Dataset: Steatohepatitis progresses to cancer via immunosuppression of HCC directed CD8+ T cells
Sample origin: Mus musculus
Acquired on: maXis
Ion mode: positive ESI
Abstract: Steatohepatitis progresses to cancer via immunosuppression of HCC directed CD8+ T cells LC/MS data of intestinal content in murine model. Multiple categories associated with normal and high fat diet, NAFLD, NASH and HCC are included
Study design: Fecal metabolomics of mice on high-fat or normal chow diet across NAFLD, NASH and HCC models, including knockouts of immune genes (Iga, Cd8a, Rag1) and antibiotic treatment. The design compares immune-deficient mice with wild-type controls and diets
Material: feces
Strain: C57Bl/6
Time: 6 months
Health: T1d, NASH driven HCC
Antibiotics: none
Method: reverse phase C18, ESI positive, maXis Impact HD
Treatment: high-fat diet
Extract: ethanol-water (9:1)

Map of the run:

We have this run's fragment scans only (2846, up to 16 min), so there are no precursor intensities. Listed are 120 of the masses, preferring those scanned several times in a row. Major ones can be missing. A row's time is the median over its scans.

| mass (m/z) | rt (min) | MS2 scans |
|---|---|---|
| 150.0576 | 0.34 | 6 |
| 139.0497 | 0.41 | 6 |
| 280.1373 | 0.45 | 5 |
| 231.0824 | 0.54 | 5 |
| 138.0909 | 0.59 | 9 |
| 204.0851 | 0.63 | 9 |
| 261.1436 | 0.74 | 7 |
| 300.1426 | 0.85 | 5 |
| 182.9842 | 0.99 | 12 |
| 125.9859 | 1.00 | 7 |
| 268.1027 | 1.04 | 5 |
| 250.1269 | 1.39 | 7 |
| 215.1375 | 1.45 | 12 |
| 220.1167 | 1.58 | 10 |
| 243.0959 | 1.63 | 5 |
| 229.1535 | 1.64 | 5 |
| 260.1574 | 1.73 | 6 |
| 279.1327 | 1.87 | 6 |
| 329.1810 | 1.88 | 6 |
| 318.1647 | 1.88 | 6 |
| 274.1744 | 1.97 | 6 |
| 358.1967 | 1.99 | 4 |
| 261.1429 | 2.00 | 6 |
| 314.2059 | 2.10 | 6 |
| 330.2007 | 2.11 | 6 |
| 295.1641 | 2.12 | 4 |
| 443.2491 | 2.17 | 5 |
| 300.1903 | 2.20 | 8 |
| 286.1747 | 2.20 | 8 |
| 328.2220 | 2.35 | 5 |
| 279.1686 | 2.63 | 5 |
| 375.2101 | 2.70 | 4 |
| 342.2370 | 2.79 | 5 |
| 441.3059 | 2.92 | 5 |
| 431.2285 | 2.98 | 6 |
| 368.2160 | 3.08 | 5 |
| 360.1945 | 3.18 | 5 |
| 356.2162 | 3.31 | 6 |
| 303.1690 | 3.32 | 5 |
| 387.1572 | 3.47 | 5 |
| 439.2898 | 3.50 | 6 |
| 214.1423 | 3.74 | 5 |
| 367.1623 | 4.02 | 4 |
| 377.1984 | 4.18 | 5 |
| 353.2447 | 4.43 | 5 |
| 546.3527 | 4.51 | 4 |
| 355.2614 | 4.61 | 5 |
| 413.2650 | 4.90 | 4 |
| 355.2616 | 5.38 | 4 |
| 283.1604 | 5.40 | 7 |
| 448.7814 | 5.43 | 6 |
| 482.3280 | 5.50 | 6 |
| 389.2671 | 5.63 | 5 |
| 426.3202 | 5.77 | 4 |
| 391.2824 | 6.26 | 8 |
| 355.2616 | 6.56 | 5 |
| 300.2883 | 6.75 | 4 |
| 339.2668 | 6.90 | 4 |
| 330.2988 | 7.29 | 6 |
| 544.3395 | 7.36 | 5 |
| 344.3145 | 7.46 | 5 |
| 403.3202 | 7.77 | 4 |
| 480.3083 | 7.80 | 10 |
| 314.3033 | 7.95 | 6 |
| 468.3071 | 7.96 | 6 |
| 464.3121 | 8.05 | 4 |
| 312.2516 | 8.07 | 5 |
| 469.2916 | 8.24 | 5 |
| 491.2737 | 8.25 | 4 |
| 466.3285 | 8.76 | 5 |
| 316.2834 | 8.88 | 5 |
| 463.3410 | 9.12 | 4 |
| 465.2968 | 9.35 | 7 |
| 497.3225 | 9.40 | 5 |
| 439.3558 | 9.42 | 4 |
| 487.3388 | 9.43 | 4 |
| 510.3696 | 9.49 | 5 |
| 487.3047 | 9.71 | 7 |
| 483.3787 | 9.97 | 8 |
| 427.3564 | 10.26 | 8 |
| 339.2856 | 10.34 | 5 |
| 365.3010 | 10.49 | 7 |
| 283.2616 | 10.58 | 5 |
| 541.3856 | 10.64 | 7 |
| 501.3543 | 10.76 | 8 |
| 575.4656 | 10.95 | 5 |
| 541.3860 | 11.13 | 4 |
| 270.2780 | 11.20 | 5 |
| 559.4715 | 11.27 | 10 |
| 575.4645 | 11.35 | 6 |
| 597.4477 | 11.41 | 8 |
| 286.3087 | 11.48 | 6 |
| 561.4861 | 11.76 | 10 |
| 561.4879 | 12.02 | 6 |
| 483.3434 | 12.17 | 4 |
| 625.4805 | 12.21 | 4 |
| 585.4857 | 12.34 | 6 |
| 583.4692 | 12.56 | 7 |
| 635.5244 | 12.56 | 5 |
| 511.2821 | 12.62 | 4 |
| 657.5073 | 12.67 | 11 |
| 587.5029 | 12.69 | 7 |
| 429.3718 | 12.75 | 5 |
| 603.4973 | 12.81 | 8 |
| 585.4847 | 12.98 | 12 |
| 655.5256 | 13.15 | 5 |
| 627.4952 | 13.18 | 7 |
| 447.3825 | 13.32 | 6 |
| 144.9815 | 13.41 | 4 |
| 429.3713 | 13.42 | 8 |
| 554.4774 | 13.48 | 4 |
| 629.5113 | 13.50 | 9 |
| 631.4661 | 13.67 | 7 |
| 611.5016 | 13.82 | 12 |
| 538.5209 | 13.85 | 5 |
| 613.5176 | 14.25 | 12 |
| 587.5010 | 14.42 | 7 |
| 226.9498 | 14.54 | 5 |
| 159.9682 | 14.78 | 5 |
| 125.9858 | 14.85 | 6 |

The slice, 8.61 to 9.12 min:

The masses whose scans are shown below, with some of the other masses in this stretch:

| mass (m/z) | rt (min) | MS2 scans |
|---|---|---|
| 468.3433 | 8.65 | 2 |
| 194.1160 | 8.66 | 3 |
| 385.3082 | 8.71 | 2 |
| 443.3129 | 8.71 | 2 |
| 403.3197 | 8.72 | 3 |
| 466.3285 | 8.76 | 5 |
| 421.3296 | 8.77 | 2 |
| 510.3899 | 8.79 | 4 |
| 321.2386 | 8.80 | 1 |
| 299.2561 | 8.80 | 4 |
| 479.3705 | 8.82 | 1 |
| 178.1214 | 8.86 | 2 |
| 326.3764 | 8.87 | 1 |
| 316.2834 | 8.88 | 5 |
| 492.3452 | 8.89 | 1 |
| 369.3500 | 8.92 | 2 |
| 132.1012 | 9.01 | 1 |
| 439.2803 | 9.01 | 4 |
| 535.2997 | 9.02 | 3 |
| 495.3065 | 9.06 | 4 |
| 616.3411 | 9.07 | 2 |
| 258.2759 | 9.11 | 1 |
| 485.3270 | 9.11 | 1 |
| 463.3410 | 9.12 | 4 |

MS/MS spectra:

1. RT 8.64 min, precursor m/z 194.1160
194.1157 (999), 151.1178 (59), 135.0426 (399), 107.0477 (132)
The ion is C11H16NO2+. Estimated probability 0.98.
Annotated peaks: 194.1157 precursor; 135.0426 C8H7O2+; 107.0477 C7H7O+

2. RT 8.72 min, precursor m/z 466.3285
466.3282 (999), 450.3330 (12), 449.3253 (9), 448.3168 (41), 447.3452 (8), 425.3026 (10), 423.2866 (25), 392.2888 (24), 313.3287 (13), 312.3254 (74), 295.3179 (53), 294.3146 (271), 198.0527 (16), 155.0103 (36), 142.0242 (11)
Likely formula C23H48NO6P ([M+H]+, ion C23H49NO6P+). Estimated probability 0.97. Class: Glycerophospholipids.
Annotated peaks: 466.3282 precursor; 448.3168 C23H47NO5P+; 423.2866 C21H44O6P+; 392.2888 C20H43NO4P+; 312.3254 C20H42NO+; 294.3146 C20H40N+; 198.0527 C5H13NO5P+; 155.0103 C3H8O5P+
Ranked candidates for C23H48NO6P [M+H]+: CCCCCCCCC=CCCCCCCCCNCCOP(=O)(O)OCC(O)CO (in silico) 9%; none of these 91%

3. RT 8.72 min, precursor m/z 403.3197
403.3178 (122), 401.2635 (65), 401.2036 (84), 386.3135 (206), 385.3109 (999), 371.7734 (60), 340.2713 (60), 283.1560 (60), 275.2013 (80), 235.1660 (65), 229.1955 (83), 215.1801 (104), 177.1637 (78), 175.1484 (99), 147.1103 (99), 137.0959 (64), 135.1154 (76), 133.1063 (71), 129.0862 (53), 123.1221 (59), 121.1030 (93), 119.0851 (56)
The ion is C26H43O3+. Estimated probability 0.99.
Annotated peaks: 403.3178 precursor; 385.3109 C26H41O2+; 275.2013 C18H27O2+; 229.1955 C17H25+; 215.1801 C16H23+; 177.1637 C13H21+; 175.1484 C13H19+; 137.0959 C9H13O+; 135.1154 C10H15+; 119.0851 C9H11+

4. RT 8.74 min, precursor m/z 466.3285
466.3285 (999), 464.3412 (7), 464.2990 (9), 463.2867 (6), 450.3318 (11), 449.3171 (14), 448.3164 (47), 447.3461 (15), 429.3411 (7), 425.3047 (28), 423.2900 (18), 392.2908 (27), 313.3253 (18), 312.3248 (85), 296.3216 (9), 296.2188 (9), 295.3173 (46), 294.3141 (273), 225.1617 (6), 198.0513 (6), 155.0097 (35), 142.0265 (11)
Likely formula C23H48NO6P ([M+H]+, ion C23H49NO6P+). Estimated probability 0.95. Class: Glycerophospholipids.
Annotated peaks: 466.3285 precursor; 448.3164 C23H47NO5P+; 392.2908 C20H43NO4P+; 312.3248 C20H42NO+; 294.3141 C20H40N+; 155.0097 C3H8O5P+; 142.0265 C2H9NO4P+
Ranked candidates for C23H48NO6P [M+H]+: CCCCCCCCC=CCCCCCCCCNCCOP(=O)(O)OCC(O)CO (in silico) 9%; none of these 91%

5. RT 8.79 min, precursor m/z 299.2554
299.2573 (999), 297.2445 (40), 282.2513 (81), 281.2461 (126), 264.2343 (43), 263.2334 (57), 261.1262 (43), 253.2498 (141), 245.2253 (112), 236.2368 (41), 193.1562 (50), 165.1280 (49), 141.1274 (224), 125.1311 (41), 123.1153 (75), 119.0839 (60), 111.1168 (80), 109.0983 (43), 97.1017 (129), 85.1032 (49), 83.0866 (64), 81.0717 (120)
The ion is C18H35O3+. A better scan would help confirm this.

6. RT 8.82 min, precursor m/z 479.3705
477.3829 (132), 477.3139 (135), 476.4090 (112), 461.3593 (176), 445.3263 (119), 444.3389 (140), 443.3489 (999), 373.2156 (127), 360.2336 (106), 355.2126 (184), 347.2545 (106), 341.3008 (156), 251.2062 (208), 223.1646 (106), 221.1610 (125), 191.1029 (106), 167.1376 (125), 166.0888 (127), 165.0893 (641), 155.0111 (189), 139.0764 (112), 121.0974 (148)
Tentative composition C29H51O5+. Some main peaks are unassigned, so the spectrum may be mixed.

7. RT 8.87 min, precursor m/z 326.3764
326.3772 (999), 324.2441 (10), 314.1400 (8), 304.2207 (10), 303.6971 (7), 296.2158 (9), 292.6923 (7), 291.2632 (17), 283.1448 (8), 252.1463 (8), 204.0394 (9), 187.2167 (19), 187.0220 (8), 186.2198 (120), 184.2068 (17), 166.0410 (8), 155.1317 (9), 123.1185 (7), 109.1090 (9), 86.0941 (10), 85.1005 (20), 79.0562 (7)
[M]+ of C22H48N; a weak lead is Didecyl-dimethylammonium, CCCCCCCCCC[N+](C)(C)CCCCCCCCCC or something close to it. Estimated probability 0.57.
Annotated peaks: 326.3772 precursor; 186.2198 C12H28N+; 85.1005 C6H13+

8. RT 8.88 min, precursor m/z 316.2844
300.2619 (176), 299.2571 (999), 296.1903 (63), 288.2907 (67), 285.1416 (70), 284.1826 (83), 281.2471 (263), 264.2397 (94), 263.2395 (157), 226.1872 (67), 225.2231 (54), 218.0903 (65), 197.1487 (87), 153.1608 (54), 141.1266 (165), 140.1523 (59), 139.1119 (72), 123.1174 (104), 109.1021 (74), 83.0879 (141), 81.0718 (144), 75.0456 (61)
Likely formula C18H34O3 ([M+NH4]+, ion C18H38NO3+). Estimated probability 0.74.
Annotated peaks: 299.2571 C18H35O3+; 288.2907 C17H38NO2+; 281.2471 C18H33O2+; 141.1266 C9H17O+; 139.1119 C9H15O+; 123.1174 C9H15+

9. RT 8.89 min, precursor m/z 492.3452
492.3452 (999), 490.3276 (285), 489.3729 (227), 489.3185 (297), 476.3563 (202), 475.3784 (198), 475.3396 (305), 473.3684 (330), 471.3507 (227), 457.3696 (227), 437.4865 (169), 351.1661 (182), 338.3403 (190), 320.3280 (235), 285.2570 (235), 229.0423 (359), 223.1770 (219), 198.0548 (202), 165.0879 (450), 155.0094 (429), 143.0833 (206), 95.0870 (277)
Tentative composition C25H51NO6P+. A better scan would help confirm this.

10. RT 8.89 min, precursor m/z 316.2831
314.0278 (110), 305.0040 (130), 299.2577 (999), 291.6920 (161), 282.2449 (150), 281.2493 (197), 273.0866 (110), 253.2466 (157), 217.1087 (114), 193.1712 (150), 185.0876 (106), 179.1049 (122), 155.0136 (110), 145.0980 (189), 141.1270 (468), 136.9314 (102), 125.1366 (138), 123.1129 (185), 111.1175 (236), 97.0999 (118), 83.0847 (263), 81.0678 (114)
The ion is C18H38NO3+.

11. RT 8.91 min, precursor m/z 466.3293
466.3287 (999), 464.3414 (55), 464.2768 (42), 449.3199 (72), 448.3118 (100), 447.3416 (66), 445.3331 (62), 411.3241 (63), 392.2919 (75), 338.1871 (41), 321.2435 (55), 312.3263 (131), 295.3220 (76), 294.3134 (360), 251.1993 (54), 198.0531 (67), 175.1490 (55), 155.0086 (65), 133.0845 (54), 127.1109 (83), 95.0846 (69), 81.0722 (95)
Tentative composition C23H49NO6P+. Estimated probability 0.60.
Annotated peaks: 466.3287 precursor; 411.3241 C21H48O5P+; 392.2919 C20H43NO4P+; 321.2435 C20H33O3+; 312.3263 C20H42NO+; 294.3134 C20H40N+; 251.1993 C16H27O2+; 127.1109 C8H15O+; 95.0846 C7H11+

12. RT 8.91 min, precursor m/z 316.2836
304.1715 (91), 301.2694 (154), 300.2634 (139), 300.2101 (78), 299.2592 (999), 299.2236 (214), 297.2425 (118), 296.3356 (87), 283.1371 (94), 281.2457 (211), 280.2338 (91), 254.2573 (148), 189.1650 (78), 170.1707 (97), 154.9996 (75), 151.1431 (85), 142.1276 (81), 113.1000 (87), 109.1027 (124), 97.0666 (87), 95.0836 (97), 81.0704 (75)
Likely formula C18H34O3 ([M+NH4]+, ion C18H38NO3+). Estimated probability 0.76. Class: Fatty Acyls.
Annotated peaks: 299.2592 C18H35O3+; 281.2457 C18H33O2+; 81.0704 C6H9+
Ranked candidates for C18H34O3 [M+NH4]+: FA 18:1+1O, CCCCCCCCC1OC1CCCCCCCC(=O)O 34%; 12-Oxooctadecanoic acid, CCCCCCC(=O)CCCCCCCCCCC(=O)O 11%; 10-Oxooctadecanoic acid, CCCCCCCCC(=O)CCCCCCCCC(=O)O 9%; 9-Oxooctadecanoic acid, CCCCCCCCCC(=O)CCCCCCCC(=O)O 6%; 4-Oxooctadecanoic acid, CCCCCCCCCCCCCCC(=O)CCC(=O)O 5%; none of these 35%

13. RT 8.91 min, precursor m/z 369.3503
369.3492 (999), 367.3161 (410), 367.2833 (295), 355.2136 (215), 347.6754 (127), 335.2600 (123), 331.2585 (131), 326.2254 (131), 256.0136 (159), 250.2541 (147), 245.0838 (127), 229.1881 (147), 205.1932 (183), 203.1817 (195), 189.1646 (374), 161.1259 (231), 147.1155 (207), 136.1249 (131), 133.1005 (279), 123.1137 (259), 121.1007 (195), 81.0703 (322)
The ion is C27H45+. A better scan would help confirm this. Some main peaks are unassigned, so the spectrum may be mixed.

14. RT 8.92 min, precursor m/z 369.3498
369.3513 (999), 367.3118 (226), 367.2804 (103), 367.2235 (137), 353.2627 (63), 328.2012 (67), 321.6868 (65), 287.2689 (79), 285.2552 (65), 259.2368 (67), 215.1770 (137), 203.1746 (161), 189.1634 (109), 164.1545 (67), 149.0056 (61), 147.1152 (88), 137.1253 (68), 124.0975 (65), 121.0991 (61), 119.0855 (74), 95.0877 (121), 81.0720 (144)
The ion is C27H45+. A better scan would help confirm this.

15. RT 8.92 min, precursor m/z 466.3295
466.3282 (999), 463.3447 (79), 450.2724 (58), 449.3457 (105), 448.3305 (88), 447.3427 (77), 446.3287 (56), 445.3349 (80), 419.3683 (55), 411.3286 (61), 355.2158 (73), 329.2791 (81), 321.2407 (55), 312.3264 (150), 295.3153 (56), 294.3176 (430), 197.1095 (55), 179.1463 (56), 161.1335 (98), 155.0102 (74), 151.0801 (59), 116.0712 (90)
Tentative composition C23H49NO6P+. A better scan would help confirm this.

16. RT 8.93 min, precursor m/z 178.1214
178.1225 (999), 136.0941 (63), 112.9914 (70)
The ion is C11H16NO+. A better scan would help confirm this.

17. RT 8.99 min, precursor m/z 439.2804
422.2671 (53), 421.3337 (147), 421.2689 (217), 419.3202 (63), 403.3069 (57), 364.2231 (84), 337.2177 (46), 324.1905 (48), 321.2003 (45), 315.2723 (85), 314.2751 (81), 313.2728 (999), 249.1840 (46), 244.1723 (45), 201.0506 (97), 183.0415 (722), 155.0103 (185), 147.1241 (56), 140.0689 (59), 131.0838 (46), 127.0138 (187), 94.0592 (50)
Likely formula C21H43O7P ([M+H]+, ion C21H44O7P+). A better scan would help confirm this. Estimated probability 0.75.
Annotated peaks: 421.2689 C21H42O6P+; 313.2728 C19H37O3+; 201.0506 C5H14O6P+; 183.0415 C5H12O5P+; 155.0103 C3H8O5P+
Ranked candidates for C21H43O7P [M+H]+: CCCCCCCCCCCCCCCC(=O)OCC(O)COP(=O)(O)OCC 28%; CCCCCCCCCCCCCCCC(=O)OCC(O)COP(=O)(OC)OC 14%; none of these 58%

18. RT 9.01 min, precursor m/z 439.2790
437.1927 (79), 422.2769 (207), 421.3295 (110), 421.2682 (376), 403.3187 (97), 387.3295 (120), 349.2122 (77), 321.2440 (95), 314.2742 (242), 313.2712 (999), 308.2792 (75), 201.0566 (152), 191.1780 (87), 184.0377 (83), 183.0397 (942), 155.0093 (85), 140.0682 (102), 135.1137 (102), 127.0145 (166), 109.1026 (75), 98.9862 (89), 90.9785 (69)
Tentative composition C21H44O7P+.

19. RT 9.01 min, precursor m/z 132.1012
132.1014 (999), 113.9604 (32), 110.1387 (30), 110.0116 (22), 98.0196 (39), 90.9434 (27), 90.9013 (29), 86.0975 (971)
The ion is C6H14NO2+. A better scan would help confirm this.

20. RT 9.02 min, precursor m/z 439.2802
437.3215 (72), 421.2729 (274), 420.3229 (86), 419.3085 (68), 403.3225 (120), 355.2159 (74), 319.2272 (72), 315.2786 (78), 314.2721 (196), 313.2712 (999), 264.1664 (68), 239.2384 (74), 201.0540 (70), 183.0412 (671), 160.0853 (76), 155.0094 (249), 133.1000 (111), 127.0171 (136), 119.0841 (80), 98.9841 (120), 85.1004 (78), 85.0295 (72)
[M+H]+ of C21H43O7P; a weak lead is CCCCCCCCCCCCCCCC(=O)OCC(O)COP(=O)(O)OCC or something close to it. Estimated probability 0.54. Class: Glycerophospholipids.
Annotated peaks: 421.2729 C21H42O6P+; 319.2272 C20H31O3+; 313.2712 C19H37O3+; 183.0412 C5H12O5P+; 155.0094 C3H8O5P+; 133.1000 C10H13+; 119.0841 C9H11+; 98.9841 H4O4P+; 85.1004 C6H13+

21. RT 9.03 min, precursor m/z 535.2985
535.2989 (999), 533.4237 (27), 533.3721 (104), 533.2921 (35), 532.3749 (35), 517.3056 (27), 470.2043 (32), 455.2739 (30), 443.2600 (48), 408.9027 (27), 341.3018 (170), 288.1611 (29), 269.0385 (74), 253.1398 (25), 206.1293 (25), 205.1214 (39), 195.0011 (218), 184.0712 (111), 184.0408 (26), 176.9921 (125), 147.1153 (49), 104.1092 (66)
Formula candidates: C24H49NaO9P+, score 0.10. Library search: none.

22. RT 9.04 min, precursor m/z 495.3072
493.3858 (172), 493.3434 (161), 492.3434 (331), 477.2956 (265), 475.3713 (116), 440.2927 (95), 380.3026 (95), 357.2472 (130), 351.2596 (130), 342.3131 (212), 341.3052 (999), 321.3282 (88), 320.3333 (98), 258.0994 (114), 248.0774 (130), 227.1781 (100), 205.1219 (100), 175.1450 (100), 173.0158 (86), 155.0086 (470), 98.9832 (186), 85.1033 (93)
A weak lead: LPG 18:0, C24H49O9P, [M+H-H2O]+. Estimated probability 0.65.
Annotated peaks: 477.2956 C24H46O7P+; 341.3052 C21H41O3+; 258.0994 C12H19O4P+•; 227.1781 C17H23+; 205.1219 C13H17O2+; 98.9832 H4O4P+

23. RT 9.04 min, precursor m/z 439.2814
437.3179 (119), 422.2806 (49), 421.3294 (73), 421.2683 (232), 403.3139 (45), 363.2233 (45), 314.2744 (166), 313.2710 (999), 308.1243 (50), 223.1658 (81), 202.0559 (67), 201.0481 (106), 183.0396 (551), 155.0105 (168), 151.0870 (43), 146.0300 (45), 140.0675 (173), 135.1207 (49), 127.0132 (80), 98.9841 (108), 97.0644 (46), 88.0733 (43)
Tentative composition C21H44O7P+. A better scan would help confirm this. Estimated probability 0.73.
Annotated peaks: 421.2683 C21H42O6P+; 313.2710 C19H37O3+; 155.0105 C3H8O5P+; 98.9841 H4O4P+; 97.0644 C6H9O+
Ranked candidates for C21H43O7P [M+H]+: CCCCCCCCCCCCCCCC(=O)OCC(O)COP(=O)(O)OCC 27%; CCCCCCCCCCCCCCCC(=O)OCC(O)COP(=O)(OC)OC 11%; none of these 62%

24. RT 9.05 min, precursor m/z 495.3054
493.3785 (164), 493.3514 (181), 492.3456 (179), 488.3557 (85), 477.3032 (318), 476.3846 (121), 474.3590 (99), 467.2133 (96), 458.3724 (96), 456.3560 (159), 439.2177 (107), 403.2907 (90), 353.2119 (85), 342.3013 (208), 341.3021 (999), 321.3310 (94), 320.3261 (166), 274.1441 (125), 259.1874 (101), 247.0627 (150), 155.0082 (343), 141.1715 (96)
Tentative composition C24H48O8P+. A better scan would help confirm this.

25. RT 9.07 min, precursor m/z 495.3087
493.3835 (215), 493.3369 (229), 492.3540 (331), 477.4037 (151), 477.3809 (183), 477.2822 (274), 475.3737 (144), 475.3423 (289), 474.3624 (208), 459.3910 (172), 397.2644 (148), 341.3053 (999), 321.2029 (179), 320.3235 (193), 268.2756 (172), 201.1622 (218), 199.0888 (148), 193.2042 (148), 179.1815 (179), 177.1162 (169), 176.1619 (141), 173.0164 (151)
Tentative composition C24H48O8P+. A better scan would help confirm this. Some main peaks are unassigned, so the spectrum may be mixed.

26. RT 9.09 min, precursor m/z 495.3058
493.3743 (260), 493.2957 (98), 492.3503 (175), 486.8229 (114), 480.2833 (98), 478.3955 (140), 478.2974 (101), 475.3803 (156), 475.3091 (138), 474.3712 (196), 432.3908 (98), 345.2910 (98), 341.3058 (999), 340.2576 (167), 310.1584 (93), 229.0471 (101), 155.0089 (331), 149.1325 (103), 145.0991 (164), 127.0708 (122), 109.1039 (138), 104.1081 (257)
Tentative composition C24H48O8P+.

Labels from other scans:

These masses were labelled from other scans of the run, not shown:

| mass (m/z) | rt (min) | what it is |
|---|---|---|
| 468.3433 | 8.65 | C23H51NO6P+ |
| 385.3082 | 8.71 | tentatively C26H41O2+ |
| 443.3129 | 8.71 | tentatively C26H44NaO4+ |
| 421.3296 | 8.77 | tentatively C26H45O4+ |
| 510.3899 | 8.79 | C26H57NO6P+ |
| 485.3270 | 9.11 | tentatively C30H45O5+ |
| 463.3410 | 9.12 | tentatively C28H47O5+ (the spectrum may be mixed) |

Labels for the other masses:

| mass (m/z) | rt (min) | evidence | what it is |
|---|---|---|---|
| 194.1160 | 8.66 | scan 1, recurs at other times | C11H16NO2+ (perhaps background, or a peak's tail) |
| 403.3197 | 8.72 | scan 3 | C26H43O3+ |
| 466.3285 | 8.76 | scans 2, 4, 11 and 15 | probably C23H48NO6P [M+H]+ |
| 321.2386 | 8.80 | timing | probably [M+Na]+ of the molecule that gives 316.2834 (C18H34O3) |
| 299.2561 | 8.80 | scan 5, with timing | probably [M+H]+ of the molecule that gives 316.2834 (C18H34O3) |
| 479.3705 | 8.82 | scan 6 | tentatively C29H51O5+ (the spectrum may be mixed) |
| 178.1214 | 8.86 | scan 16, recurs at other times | probably C11H16NO+ (perhaps background, or a peak's tail) |
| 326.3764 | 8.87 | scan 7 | tentatively Didecyl-dimethylammonium or an isomer, C22H48N [M]+, usually a lab contaminant |
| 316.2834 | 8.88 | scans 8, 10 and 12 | probably C18H34O3 [M+NH4]+ |
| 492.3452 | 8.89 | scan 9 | tentatively C25H51NO6P+ |
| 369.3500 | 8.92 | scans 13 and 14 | probably C27H45+ (the spectrum may be mixed) |
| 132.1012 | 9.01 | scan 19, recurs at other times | probably C6H14NO2+ (perhaps background, or a peak's tail) |
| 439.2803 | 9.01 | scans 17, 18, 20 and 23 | tentatively CCCCCCCCCCCCCCCC(=O)OCC(O)COP(=O)(O)OCC or an isomer, C21H43O7P [M+H]+ |
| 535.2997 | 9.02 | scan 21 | unassigned |
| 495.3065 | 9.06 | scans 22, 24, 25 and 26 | tentatively LPG 18:0, C24H49O9P [M+H-H2O]+ |
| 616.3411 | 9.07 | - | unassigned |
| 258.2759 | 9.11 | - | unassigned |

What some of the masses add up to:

- At 8.88 min, 3 masses probably come from one molecule, C18H34O3: 316.2834 [M+NH4]+, 299.2561 [M+H]+ and 321.2386 [M+Na]+.